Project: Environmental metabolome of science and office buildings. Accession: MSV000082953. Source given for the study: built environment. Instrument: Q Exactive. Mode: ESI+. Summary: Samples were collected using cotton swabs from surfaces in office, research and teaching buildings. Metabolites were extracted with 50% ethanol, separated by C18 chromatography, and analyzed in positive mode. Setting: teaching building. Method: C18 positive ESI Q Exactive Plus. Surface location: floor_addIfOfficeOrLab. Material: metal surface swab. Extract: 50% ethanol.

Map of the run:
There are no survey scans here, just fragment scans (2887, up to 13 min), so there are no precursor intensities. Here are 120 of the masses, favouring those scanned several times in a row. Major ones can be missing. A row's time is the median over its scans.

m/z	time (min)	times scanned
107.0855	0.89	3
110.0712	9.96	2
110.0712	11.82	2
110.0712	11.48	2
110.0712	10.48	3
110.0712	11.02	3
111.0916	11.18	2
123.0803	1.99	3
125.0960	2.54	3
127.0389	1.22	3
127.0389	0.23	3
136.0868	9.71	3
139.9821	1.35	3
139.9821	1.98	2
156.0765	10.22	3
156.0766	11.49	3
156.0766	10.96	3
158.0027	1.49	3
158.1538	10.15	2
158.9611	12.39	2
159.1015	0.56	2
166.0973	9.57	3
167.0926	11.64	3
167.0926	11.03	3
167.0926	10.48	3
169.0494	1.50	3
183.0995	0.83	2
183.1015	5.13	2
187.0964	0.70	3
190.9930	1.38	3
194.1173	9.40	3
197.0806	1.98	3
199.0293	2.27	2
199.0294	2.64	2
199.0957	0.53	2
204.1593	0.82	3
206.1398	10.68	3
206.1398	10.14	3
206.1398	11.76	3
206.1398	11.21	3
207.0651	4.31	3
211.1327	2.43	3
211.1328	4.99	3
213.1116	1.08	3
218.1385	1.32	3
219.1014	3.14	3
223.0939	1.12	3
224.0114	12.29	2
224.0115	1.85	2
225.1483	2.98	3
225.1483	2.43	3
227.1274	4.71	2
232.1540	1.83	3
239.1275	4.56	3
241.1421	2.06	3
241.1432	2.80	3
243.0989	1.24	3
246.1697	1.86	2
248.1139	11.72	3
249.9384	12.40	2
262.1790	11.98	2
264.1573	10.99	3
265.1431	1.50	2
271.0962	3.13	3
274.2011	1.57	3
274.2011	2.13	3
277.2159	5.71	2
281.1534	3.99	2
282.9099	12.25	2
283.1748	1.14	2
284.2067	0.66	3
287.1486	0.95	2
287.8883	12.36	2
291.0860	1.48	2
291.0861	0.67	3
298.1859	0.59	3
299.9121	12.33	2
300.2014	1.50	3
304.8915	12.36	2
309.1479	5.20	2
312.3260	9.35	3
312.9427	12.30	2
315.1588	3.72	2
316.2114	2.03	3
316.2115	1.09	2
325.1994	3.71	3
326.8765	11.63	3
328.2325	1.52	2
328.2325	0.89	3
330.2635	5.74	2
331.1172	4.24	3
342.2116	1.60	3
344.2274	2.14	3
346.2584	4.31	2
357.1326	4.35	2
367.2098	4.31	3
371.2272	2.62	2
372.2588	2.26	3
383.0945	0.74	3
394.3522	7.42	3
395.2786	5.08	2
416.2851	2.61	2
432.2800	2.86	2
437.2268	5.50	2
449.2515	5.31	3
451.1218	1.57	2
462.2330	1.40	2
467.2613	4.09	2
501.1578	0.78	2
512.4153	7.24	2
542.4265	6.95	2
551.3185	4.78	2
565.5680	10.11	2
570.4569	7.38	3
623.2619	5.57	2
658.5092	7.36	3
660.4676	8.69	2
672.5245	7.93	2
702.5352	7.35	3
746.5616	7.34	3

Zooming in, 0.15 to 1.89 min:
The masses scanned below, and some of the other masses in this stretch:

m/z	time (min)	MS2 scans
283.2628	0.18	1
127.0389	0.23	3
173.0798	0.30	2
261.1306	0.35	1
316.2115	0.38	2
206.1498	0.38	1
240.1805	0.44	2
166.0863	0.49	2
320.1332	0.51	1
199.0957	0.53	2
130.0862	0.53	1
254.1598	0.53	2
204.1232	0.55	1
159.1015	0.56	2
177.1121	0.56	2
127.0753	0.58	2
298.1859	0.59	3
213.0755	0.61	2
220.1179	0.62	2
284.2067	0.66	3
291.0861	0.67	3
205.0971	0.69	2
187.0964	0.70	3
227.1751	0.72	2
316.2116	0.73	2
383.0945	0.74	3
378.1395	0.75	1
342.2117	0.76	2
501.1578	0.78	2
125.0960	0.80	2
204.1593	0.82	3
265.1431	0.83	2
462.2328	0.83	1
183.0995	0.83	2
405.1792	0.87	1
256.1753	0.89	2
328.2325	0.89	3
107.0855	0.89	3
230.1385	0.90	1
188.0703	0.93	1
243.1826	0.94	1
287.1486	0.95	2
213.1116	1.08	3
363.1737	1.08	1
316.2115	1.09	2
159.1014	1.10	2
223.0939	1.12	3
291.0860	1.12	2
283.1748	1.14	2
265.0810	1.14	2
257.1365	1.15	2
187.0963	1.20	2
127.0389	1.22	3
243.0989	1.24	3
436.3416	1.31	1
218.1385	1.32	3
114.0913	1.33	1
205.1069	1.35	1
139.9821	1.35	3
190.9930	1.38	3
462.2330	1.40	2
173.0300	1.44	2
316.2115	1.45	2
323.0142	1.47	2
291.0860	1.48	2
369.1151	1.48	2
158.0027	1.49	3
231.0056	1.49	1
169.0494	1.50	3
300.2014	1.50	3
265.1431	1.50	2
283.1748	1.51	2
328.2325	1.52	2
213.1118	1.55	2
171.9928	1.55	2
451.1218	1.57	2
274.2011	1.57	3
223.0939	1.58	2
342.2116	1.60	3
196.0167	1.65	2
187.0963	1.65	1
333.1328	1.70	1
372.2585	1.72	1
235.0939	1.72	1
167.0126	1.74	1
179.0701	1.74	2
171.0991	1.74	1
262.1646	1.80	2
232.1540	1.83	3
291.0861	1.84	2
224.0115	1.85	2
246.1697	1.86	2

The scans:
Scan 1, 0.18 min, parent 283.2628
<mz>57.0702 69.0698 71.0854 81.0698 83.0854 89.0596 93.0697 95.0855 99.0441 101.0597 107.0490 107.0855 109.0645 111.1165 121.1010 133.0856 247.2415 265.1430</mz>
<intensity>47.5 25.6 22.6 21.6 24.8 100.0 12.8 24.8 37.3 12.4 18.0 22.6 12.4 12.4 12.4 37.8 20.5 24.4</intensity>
C18H35O2+; most likely C18H34O2 as [M+H]+. No structure assigned.
Annotated peaks:
  57.0702: C4H9+
  69.0698: C5H9+
  71.0854: C5H11+
  81.0698: C6H9+
  83.0854: C6H11+
  93.0697: C7H9+
  95.0855: C7H11+
  99.0441: C5H7O2+
  101.0597: C5H9O2+
  107.0855: C8H11+
  109.0645: C7H9O+
  111.1165: C8H15+
  121.1010: C9H13+
  247.2415: C18H31+

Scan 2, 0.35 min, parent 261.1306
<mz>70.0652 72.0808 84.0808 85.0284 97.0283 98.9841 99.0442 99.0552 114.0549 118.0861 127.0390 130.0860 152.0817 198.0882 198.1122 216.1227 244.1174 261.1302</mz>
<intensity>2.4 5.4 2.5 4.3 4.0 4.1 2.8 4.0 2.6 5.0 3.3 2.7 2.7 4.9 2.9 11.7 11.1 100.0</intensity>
Fragments with one fitting formula: 152.0817 C7H10N3O+, 130.0860 C6H12NO2+, 118.0861 C5H12NO2+, 114.0549 C5H8NO2+, 99.0552 C4H7N2O+, 84.0808 C5H10N+, 72.0808 C4H10N+, 70.0652 C4H8N+. Possible markers: 84.0808 (lysine or pipecolate immonium), 70.0652 (proline immonium). No formula scored well. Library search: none.

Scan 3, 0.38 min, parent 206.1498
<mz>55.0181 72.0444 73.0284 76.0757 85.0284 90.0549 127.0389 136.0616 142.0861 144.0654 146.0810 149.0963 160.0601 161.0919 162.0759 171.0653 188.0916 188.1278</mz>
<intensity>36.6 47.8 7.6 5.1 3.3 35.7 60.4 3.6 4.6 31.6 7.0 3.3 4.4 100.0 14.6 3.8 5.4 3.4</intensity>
Tentative composition C8H20N3O3+.
Annotated peaks:
  55.0181: C3H3O+
  72.0444: C3H6NO+
  73.0284: C3H5O2+
  76.0757: C3H10NO+
  90.0549: C3H8NO2+
  142.0861: C7H12NO2+
  146.0810: C6H12NO3+
  161.0919: C6H13N2O3+

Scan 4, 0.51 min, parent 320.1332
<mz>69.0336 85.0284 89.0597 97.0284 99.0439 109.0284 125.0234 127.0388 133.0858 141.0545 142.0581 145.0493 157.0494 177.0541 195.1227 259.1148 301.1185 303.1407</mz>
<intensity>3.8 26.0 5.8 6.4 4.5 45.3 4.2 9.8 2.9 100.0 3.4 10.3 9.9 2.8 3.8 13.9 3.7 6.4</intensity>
C13H22NO8+; most likely C13H18O8 as [M+NH4]+. No structure assigned.
Annotated peaks:
  85.0284: C4H5O2+
  89.0597: C4H9O2+
  97.0284: C5H5O2+
  99.0439: C5H7O2+
  109.0284: C6H5O2+
  125.0234: C6H5O3+
  127.0388: C6H7O3+
  141.0545: C7H9O3+
  145.0493: C6H9O4+
  157.0494: C7H9O4+
Chance of each structure for C13H18O8 [M+NH4]+:
  Methoxybenzenediol + O-Hex, COc1cc(O)ccc1OC1OC(CO)C(O)C(O)C1O 26%
  COc1cc(O)cc(OC2OC(CO)C(O)C(O)C2O)c1 13%
  Tachioside, COc1cc(OC2OC(CO)C(O)C(O)C2O)ccc1O 12%
  COc1ccc(O)c(OC2OC(CO)C(O)C(O)C2O)c1 7%
  COc1c(O)cccc1OC1OC(CO)C(O)C(O)C1O 6%
  other 36%

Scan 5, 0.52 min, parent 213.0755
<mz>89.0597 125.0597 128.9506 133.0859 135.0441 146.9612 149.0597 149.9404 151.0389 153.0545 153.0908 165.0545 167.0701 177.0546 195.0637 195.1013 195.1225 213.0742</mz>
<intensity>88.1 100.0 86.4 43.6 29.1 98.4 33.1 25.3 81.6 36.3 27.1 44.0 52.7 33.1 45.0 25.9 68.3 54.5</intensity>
C10H13O5+; most likely C10H12O5 as [M+H]+. No structure assigned.
Annotated peaks:
  89.0597: C4H9O2+
  125.0597: C7H9O2+
  135.0441: C8H7O2+
  149.0597: C9H9O2+
  151.0389: C8H7O3+
  153.0545: C8H9O3+
  165.0545: C9H9O3+
  167.0701: C9H11O3+
  177.0546: C10H9O3+
  213.0742: C10H13O5+ precursor

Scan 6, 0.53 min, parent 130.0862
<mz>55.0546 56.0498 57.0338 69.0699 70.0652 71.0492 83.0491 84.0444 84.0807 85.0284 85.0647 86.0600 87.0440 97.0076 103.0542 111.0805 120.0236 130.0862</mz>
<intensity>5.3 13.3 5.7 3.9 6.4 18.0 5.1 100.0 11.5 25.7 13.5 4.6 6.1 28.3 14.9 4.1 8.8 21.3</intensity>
The ion is C6H12NO2+.
Annotated peaks:
  55.0546: C4H7+
  56.0498: C3H6N+
  57.0338: C3H5O+
  70.0652: C4H8N+
  71.0492: C4H7O+
  83.0491: C5H7O+
  84.0444: C4H6NO+
  84.0807: C5H10N+
  85.0284: C4H5O2+
  85.0647: C5H9O+
  86.0600: C4H8NO+
  87.0440: C4H7O2+
  130.0862: C6H12NO2+ precursor

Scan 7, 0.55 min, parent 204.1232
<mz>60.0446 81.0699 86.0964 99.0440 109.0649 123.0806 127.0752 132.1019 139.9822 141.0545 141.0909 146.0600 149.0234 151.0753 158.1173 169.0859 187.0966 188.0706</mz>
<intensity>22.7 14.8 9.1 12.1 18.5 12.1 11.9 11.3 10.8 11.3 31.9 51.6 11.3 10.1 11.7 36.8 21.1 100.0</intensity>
The ion is C9H18NO4+.
Annotated peaks:
  81.0699: C6H9+
  99.0440: C5H7O2+
  109.0649: C7H9O+
  123.0806: C8H11O+
  127.0752: C7H11O2+
  141.0545: C7H9O3+
  141.0909: C8H13O2+
  151.0753: C9H11O2+
  158.1173: C8H16NO2+
  169.0859: C9H13O3+
  187.0966: C9H15O4+

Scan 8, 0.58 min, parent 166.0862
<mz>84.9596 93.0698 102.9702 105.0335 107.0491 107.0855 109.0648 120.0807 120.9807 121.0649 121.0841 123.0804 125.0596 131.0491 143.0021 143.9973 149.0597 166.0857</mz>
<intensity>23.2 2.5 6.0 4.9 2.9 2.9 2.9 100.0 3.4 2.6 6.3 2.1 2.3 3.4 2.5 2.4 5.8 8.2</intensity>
The ion is C9H12NO2+. Class: Carboxylic acids and derivatives.
Annotated peaks:
  105.0335: C7H5O+
  120.0807: C8H10N+
  149.0597: C9H9O2+
  166.0857: C9H12NO2+ precursor

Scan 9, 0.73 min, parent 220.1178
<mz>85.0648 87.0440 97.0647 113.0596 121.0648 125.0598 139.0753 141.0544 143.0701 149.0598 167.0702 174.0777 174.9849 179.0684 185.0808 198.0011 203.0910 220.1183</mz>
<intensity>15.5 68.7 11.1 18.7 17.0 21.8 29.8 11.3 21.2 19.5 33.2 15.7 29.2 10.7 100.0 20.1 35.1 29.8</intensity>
The ion is C9H18NO5+.
Annotated peaks:
  85.0648: C5H9O+
  87.0440: C4H7O2+
  97.0647: C6H9O+
  113.0596: C6H9O2+
  121.0648: C8H9O+
  125.0598: C7H9O2+
  139.0753: C8H11O2+
  141.0544: C7H9O3+
  143.0701: C7H11O3+
  149.0598: C9H9O2+
  167.0702: C9H11O3+
  185.0808: C9H13O4+
  203.0910: C9H15O5+
  220.1183: C9H18NO5+ precursor

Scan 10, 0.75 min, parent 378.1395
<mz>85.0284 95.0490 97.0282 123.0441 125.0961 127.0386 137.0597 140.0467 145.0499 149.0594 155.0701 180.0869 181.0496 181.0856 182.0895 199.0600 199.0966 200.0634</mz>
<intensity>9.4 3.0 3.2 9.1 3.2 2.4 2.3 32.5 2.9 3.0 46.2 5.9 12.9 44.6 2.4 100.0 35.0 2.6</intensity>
Glucosyringic acid, COc1cc(C(=O)O)cc(OC)c1OC1OC(CO)C(O)C(O)C1O or a close isomer (C15H20O10, [M+NH4]+). Class: Tannins.
Annotated peaks:
  85.0284: C4H5O2+
  123.0441: C7H7O2+
  140.0467: C7H8O3+•
  155.0701: C8H11O3+
  180.0869: C6H14NO5+
  181.0496: C9H9O4+
  181.0856: C10H13O3+
  199.0600: C9H11O5+
  199.0966: C10H15O4+
Chance of each structure for C15H20O10 [M+NH4]+:
  Glucosyringic acid, COc1cc(C(=O)O)cc(OC)c1OC1OC(CO)C(O)C(O)C1O 35%
  Benzoic acid + 1O, 2MeO, O-Hex, COc1cc(C(=O)OC2OC(CO)C(O)C(O)C2O)cc(OC)c1O 18%
  other 47%

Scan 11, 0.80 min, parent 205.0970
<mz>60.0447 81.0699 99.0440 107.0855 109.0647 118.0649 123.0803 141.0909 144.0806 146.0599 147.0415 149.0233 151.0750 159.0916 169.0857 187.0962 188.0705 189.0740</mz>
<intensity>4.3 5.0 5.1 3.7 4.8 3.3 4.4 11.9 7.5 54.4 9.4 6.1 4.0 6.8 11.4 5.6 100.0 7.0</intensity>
Level 3: C11H12N2O2 | [M+H]+ | Tryptophan or isomer | NC(Cc1c[nH]c2ccccc12)C(=O)O The spectrum does not separate it from O=C(O)CNCc1c[nH]c2ccccc12.
Annotated peaks:
  118.0649: C8H8N+
  144.0806: C10H10N+
  146.0599: C9H8NO+
  159.0916: C10H11N2+
  188.0705: C11H10NO2+

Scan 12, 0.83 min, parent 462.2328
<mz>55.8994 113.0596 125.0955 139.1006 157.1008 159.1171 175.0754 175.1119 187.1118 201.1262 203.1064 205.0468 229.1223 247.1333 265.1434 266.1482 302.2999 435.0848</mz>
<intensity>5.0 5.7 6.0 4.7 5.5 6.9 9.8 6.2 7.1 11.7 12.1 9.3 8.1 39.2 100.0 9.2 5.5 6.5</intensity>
C21H36NO10+; most likely C21H32O10 as [M+NH4]+. No structure assigned.
Annotated peaks:
  113.0596: C6H9O2+
  125.0955: C8H13O+
  157.1008: C12H13+
  159.1171: C12H15+
  175.0754: C11H11O2+
  175.1119: C12H15O+
  187.1118: C13H15O+
  203.1064: C13H15O2+
  229.1223: C15H17O2+
  247.1333: C15H19O3+
  265.1434: C15H21O4+
Chance of each structure for C21H32O10 [M+NH4]+:
  dihydrophaseic acid 4-O-glucoside, CC(C=CC1(O)C2(C)COC1(C)CC(OC1OC(CO)C(O)C(O)C1O)C2)=CC(=O)O 26%
  CC1C2(OC3OC(CO)C(O)C(O)C3O)CC34CC(=O)OC3(CC(O)C4C)C1(C)CO2 5%
  other 69%

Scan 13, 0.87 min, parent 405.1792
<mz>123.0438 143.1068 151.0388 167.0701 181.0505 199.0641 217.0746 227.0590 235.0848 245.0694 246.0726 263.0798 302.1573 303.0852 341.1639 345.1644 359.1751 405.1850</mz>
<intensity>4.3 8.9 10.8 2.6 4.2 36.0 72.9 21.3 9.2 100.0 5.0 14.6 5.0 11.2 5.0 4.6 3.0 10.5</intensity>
Fragments with one fitting formula: 143.1068 C8H15O2+. Tentative formulas, best first: C15H35O8P2+ 0.20. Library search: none.

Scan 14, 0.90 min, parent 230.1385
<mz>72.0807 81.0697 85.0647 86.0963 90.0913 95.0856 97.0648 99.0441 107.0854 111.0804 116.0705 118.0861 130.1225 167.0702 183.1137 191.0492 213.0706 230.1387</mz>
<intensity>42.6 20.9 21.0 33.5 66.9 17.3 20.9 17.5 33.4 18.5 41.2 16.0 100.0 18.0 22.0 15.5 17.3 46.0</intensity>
The ion is C11H20NO4+.
Annotated peaks:
  81.0697: C6H9+
  85.0647: C5H9O+
  95.0856: C7H11+
  97.0648: C6H9O+
  99.0441: C5H7O2+
  107.0854: C8H11+
  111.0804: C7H11O+
  167.0702: C9H11O3+
  230.1387: C11H20NO4+ precursor

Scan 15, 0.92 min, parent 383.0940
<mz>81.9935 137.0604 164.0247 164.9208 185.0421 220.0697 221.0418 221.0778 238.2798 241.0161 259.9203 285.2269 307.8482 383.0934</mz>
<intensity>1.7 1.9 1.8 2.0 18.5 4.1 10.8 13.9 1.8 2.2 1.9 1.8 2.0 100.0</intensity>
Comes out with scan 10, and the two masses fit one molecule, C15H20O10, as [M+NH4]+ there and [M+Na]+ here. So this ion is probably C15H20NaO10+.
Annotated peaks:
  137.0604: C8H9O2+
  185.0421: C6H10NaO5+
  220.0697: C10H13NaO4+•
  221.0418: C9H10NaO5+
  221.0778: C10H14NaO4+
  383.0934: C15H20NaO10+ precursor
Chance of each structure for C15H20O10 [M+Na]+:
  Benzoic acid + 1O, 2MeO, O-Hex, COc1cc(C(=O)OC2OC(CO)C(O)C(O)C2O)cc(OC)c1O 11%
  Glucosyringic acid, COc1cc(C(=O)O)cc(OC)c1OC1OC(CO)C(O)C(O)C1O 9%
  COc1cc(C(=O)OC2OC(CO)C(O)C(O)C2O)cc(O)c1OC 3%
  other 77%

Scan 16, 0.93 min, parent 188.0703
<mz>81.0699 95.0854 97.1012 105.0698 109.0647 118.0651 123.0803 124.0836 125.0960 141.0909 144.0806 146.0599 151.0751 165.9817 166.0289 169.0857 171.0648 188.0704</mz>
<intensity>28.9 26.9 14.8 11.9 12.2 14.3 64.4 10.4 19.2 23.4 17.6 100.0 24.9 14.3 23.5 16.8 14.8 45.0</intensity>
The ion is C11H10NO2+. Much of the strong signal is not assigned to this ion.

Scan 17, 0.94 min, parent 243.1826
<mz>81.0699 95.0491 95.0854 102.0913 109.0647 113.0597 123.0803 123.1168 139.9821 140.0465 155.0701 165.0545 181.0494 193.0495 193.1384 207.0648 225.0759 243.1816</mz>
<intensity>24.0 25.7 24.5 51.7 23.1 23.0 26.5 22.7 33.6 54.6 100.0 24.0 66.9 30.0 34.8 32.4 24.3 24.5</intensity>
Fragments with one fitting formula: 123.1168 C9H15+, 102.0913 C5H12NO+, 95.0854 C7H11+, 81.0699 C6H9+. No formula scored well. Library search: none.

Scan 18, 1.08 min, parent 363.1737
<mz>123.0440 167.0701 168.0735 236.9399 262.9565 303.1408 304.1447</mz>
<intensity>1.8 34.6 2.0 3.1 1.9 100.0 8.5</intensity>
Tentative formulas, best first: C19H27N2O3S+ 0.50. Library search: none.

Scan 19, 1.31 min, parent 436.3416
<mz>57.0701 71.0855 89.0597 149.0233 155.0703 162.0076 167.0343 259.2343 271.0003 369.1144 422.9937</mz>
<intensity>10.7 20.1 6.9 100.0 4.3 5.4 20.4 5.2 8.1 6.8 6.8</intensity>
C26H46NO4+; most likely C26H42O4 as [M+NH4]+. No structure assigned.
Annotated peaks:
  57.0701: C4H9+
  71.0855: C5H11+
  149.0233: C8H5O3+
  155.0703: C8H11O3+
  167.0343: C8H7O4+
Chance of each structure for C26H42O4 [M+NH4]+:
  Dinonyl phthalate, CCCCCCCCCOC(=O)c1ccccc1C(=O)OCCCCCCCCC 11%
  Octyl decyl phthalate, CCCCCCCCCCOC(=O)c1ccccc1C(=O)OCCCCCCCC 5%
  1-O-heptyl 2-O-undecyl benzene-1,2-dicarboxylate, CCCCCCCCCCCOC(=O)c1ccccc1C(=O)OCCCCCCC 4%
  bis(2-ethylheptyl) benzene-1,2-dicarboxylate, CCCCCC(CC)COC(=O)c1ccccc1C(=O)OCC(CC)CCCCC 3%
  other 77%

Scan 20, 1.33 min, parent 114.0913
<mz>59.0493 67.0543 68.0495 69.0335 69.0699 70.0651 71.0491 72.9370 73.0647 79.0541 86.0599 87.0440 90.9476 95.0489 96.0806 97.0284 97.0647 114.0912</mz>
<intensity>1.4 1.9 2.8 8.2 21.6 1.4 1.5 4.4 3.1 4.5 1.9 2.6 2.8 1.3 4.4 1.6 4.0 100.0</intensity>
The ion is C6H12NO+.
Annotated peaks:
  59.0493: C3H7O+
  67.0543: C5H7+
  68.0495: C4H6N+
  69.0335: C4H5O+
  69.0699: C5H9+
  70.0651: C4H8N+
  71.0491: C4H7O+
  73.0647: C4H9O+
  79.0541: C6H7+
  86.0599: C4H8NO+
  96.0806: C6H10N+
  97.0647: C6H9O+
  114.0912: C6H12NO+ precursor

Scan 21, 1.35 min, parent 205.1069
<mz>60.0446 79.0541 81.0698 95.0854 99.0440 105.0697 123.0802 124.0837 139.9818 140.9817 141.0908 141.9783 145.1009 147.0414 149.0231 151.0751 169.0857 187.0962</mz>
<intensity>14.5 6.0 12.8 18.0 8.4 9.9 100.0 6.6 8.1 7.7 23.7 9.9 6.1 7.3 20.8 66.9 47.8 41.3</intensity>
C9H17O5+; most likely C9H16O5 as [M+H]+. No structure assigned.
Annotated peaks:
  79.0541: C6H7+
  81.0698: C6H9+
  95.0854: C7H11+
  99.0440: C5H7O2+
  105.0697: C8H9+
  123.0802: C8H11O+
  141.0908: C8H13O2+
  151.0751: C9H11O2+
  169.0857: C9H13O3+
  187.0962: C9H15O4+

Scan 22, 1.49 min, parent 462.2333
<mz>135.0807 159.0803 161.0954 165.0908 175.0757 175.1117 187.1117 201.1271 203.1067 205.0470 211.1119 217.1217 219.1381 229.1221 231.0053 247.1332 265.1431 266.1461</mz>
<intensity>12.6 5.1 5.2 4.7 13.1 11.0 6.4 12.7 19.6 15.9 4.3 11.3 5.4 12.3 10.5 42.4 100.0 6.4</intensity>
C21H36NO10+; most likely C21H32O10 as [M+NH4]+. No structure assigned.
Annotated peaks:
  135.0807: C9H11O+
  159.0803: C11H11O+
  161.0954: C11H13O+
  165.0908: C10H13O2+
  175.0757: C11H11O2+
  175.1117: C12H15O+
  187.1117: C13H15O+
  201.1271: C14H17O+
  203.1067: C13H15O2+
  211.1119: C15H15O+
  217.1217: C14H17O2+
  219.1381: C14H19O2+
  229.1221: C15H17O2+
  247.1332: C15H19O3+
  265.1431: C15H21O4+
Chance of each structure for C21H32O10 [M+NH4]+:
  dihydrophaseic acid 4-O-glucoside, CC(C=CC1(O)C2(C)COC1(C)CC(OC1OC(CO)C(O)C(O)C1O)C2)=CC(=O)O 27%
  CC1C2(OC3OC(CO)C(O)C(O)C3O)CC34CC(=O)OC3(CC(O)C4C)C1(C)CO2 5%
  other 68%

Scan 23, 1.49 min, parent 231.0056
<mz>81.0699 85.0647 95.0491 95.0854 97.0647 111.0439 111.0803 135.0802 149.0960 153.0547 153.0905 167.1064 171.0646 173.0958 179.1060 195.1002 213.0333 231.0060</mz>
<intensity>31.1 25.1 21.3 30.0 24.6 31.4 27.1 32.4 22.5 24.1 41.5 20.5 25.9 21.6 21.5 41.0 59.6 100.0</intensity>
Fragments with one fitting formula: 111.0439 C6H7O2+, 95.0491 C6H7O+. No formula scored well. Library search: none.

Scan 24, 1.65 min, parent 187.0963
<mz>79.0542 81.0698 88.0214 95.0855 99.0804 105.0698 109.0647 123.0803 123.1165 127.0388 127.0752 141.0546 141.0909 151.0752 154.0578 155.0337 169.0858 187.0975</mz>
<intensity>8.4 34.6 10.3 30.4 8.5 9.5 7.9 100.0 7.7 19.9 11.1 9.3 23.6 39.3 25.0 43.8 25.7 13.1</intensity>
C9H15O4+; most likely C9H14O4 as [M+H]+. No structure assigned.
Annotated peaks:
  79.0542: C6H7+
  81.0698: C6H9+
  95.0855: C7H11+
  99.0804: C6H11O+
  105.0698: C8H9+
  109.0647: C7H9O+
  123.0803: C8H11O+
  127.0388: C6H7O3+
  127.0752: C7H11O2+
  141.0546: C7H9O3+
  141.0909: C8H13O2+
  151.0752: C9H11O2+
  169.0858: C9H13O3+
  187.0975: C9H15O4+ precursor

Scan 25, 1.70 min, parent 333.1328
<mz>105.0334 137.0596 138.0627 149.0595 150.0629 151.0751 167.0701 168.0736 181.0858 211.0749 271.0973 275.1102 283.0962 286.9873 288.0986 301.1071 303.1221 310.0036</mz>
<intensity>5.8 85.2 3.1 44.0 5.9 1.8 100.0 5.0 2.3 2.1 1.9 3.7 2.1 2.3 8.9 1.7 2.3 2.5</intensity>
The ion is C18H21O6+.
Annotated peaks:
  105.0334: C7H5O+
  137.0596: C8H9O2+
  149.0595: C9H9O2+
  167.0701: C9H11O3+

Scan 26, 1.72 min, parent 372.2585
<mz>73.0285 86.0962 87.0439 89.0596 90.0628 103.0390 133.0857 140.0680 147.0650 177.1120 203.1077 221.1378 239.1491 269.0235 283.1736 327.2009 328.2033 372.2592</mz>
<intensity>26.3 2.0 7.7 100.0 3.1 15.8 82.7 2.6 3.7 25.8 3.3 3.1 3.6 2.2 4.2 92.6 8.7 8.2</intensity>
C16H38NO8+; most likely C16H34O8 as [M+NH4]+. No structure assigned. Class: Organooxygen compounds.
Annotated peaks:
  73.0285: C3H5O2+
  87.0439: C4H7O2+
  89.0596: C4H9O2+
  103.0390: C4H7O3+
  133.0857: C6H13O3+
  177.1120: C8H17O4+
  327.2009: C14H31O8+
  372.2592: C16H38NO8+ precursor

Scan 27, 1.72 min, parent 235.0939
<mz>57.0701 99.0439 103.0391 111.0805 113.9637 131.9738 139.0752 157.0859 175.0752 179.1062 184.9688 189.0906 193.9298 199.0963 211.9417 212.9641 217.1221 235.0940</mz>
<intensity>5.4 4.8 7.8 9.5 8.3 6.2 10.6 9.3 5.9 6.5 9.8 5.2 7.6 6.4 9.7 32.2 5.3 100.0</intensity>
Tentative composition C11H16NaO4+.

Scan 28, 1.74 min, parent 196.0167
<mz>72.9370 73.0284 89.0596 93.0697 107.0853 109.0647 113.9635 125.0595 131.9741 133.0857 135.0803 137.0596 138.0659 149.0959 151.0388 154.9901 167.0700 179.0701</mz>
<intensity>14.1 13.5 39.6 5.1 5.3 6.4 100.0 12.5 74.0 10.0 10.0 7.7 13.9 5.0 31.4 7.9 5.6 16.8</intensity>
Likely iron adduct ion: FeC6H10N3O+.

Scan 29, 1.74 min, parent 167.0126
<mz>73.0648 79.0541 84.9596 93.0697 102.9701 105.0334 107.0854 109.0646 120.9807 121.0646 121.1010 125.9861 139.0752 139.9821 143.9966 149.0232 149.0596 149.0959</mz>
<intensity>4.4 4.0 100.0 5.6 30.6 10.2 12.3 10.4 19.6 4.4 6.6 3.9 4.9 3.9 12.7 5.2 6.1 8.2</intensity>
Reads as inorganic or metal-containing ion.

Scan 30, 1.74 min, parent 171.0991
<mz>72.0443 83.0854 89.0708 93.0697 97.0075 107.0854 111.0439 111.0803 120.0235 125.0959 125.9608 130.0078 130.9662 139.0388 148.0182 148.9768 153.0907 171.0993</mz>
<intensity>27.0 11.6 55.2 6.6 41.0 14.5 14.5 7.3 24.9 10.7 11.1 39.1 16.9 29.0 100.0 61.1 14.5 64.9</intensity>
Fragments with one fitting formula: 111.0439 C6H7O2+. No formula scored well. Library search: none.

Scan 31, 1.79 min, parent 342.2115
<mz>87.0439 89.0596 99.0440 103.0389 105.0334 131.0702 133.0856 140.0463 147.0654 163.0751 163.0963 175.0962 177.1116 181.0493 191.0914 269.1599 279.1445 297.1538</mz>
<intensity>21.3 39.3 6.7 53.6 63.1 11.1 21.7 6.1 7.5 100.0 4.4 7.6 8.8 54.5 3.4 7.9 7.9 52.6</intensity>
C14H32NO8+; most likely C14H28O8 as [M+NH4]+. No structure assigned.
Annotated peaks:
  87.0439: C4H7O2+
  89.0596: C4H9O2+
  99.0440: C5H7O2+
  103.0389: C4H7O3+
  105.0334: C7H5O+
  131.0702: C6H11O3+
  133.0856: C6H13O3+
  147.0654: C6H11O4+
  163.0751: C10H11O2+
  163.0963: C7H15O4+
  175.0962: C8H15O4+
  177.1116: C8H17O4+
  181.0493: C9H9O4+
  269.1599: C11H25O7+
  279.1445: C12H23O7+
  297.1538: C12H25O8+
Chance of each structure for C14H28O8 [M+NH4]+:
  CCOC(=O)COCCOCCOCCOCCOCCO 12%
  other 88%

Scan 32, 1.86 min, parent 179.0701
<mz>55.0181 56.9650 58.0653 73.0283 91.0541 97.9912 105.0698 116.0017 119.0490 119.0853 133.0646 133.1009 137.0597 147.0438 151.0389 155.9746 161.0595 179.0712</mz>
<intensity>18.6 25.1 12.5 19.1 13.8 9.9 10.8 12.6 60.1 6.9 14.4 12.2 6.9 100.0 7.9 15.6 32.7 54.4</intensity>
[M+H]+ of C10H10O3; probably Coniferyl aldehyde, COc1cc(C=CC=O)ccc1O or a near isomer.
Annotated peaks:
  55.0181: C3H3O+
  73.0283: C3H5O2+
  91.0541: C7H7+
  105.0698: C8H9+
  119.0490: C8H7O+
  133.0646: C9H9O+
  137.0597: C8H9O2+
  147.0438: C9H7O2+
  151.0389: C8H7O3+
  161.0595: C10H9O2+
  179.0712: C10H11O3+ precursor
Chance of each structure for C10H10O3 [M+H]+:
  Coniferyl aldehyde, COc1cc(C=CC=O)ccc1O 23%
  3-(3-hydroxy-4-methoxyphenyl)prop-2-enal, COc1ccc(C=CC=O)cc1O 7%
  3-(2-hydroxy-3-methoxyphenyl)prop-2-enal, COc1cccc(C=CC=O)c1O 4%
  other 66%

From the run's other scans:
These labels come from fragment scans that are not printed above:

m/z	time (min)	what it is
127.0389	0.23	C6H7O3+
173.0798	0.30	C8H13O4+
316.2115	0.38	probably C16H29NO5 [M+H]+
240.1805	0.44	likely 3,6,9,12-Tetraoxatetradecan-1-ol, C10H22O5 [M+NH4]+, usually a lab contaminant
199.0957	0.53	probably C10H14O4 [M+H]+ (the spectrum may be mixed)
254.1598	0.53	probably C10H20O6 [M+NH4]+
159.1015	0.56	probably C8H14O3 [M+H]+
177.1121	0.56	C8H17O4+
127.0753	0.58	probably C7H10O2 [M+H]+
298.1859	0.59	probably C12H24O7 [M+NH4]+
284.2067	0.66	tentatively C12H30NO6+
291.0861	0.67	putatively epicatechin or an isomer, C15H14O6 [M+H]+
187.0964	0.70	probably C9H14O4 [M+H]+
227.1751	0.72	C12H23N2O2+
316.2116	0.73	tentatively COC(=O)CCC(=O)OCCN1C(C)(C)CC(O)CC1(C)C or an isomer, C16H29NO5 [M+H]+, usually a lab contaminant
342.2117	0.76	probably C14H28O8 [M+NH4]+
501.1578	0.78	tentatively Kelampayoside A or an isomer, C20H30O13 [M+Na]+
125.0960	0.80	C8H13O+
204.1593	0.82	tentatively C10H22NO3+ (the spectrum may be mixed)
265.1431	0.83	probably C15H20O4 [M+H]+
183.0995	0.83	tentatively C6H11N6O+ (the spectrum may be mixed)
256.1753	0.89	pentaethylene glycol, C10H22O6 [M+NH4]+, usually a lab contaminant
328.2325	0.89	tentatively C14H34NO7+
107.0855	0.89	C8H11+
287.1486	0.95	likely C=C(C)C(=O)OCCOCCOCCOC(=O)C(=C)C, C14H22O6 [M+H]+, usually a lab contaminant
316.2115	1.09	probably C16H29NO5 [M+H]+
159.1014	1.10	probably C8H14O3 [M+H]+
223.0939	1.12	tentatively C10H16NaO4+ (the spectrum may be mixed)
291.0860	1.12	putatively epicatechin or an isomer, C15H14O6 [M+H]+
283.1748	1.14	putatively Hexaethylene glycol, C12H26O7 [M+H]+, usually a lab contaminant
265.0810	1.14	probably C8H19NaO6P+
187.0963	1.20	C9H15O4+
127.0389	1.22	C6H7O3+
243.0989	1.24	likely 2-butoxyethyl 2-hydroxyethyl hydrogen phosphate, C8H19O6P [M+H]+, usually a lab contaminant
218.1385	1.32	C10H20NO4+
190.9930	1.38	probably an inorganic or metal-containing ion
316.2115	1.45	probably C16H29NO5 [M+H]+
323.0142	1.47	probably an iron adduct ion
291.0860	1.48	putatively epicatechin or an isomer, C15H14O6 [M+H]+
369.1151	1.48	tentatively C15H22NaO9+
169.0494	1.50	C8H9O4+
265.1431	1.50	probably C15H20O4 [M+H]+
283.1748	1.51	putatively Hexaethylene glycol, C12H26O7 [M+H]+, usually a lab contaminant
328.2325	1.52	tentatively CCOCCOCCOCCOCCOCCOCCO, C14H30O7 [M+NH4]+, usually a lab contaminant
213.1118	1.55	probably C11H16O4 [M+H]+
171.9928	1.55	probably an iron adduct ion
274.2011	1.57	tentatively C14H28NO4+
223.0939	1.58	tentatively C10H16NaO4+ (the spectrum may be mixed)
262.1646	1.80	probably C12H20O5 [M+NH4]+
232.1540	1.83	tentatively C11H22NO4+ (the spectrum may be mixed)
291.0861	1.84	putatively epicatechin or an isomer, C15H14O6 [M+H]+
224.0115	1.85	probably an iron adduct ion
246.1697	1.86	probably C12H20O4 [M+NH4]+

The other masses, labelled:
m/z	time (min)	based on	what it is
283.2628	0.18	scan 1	probably C18H34O2 [M+H]+
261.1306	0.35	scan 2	not assigned
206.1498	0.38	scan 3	tentatively C8H20N3O3+
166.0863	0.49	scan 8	C9H12NO2+
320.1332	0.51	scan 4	probably C13H18O8 [M+NH4]+
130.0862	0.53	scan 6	C6H12NO2+
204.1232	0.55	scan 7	C9H18NO4+
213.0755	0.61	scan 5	probably C10H12O5 [M+H]+
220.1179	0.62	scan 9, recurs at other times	C9H18NO5+ (perhaps background, or a peak's tail)
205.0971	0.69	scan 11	tentatively Tryptophan or an isomer, C11H12N2O2 [M+H]+
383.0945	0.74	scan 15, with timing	probably [M+Na]+ of the molecule that gives 378.1395 (Glucosyringic acid or an isomer)
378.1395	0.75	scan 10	Glucosyringic acid or an isomer, C15H20O10 [M+NH4]+
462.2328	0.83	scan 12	probably C21H32O10 [M+NH4]+
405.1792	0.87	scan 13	not assigned
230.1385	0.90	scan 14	C11H20NO4+
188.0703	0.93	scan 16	probably C11H10NO2+ (the spectrum may be mixed)
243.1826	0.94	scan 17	not assigned
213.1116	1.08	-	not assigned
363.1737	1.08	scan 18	not assigned
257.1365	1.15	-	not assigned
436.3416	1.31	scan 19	probably C26H42O4 [M+NH4]+
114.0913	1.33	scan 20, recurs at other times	C6H12NO+ (perhaps background, or a peak's tail)
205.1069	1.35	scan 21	probably C9H16O5 [M+H]+
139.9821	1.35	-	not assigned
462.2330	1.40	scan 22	probably C21H32O10 [M+NH4]+
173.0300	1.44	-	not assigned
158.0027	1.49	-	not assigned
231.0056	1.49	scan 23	not assigned
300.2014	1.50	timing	probably [M+NH4]+ of the molecule that gives 283.1748 (putatively Hexaethylene glycol), usually a lab contaminant
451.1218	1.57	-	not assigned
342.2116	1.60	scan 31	probably C14H28O8 [M+NH4]+
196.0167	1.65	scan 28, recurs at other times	probably an iron adduct ion (perhaps background, or a peak's tail)
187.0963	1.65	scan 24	probably C9H14O4 [M+H]+
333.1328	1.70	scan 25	C18H21O6+
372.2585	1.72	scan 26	probably C16H34O8 [M+NH4]+
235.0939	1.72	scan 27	tentatively C11H16NaO4+
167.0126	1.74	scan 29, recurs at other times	probably an inorganic or metal-containing ion (perhaps background, or a peak's tail)
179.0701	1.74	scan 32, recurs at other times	likely Coniferyl aldehyde or an isomer, C10H10O3 [M+H]+ (perhaps background, or a peak's tail)
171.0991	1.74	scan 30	not assigned

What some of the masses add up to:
- At 0.75 min, 2 masses probably come from one molecule, Glucosyringic acid or an isomer (C15H20O10): 378.1395 [M+NH4]+ and 383.0945 [M+Na]+.
- At 1.51 min, 2 masses probably come from one molecule, putatively Hexaethylene glycol (C12H26O7), usually a lab contaminant: 283.1748 [M+H]+ and 300.2014 [M+NH4]+.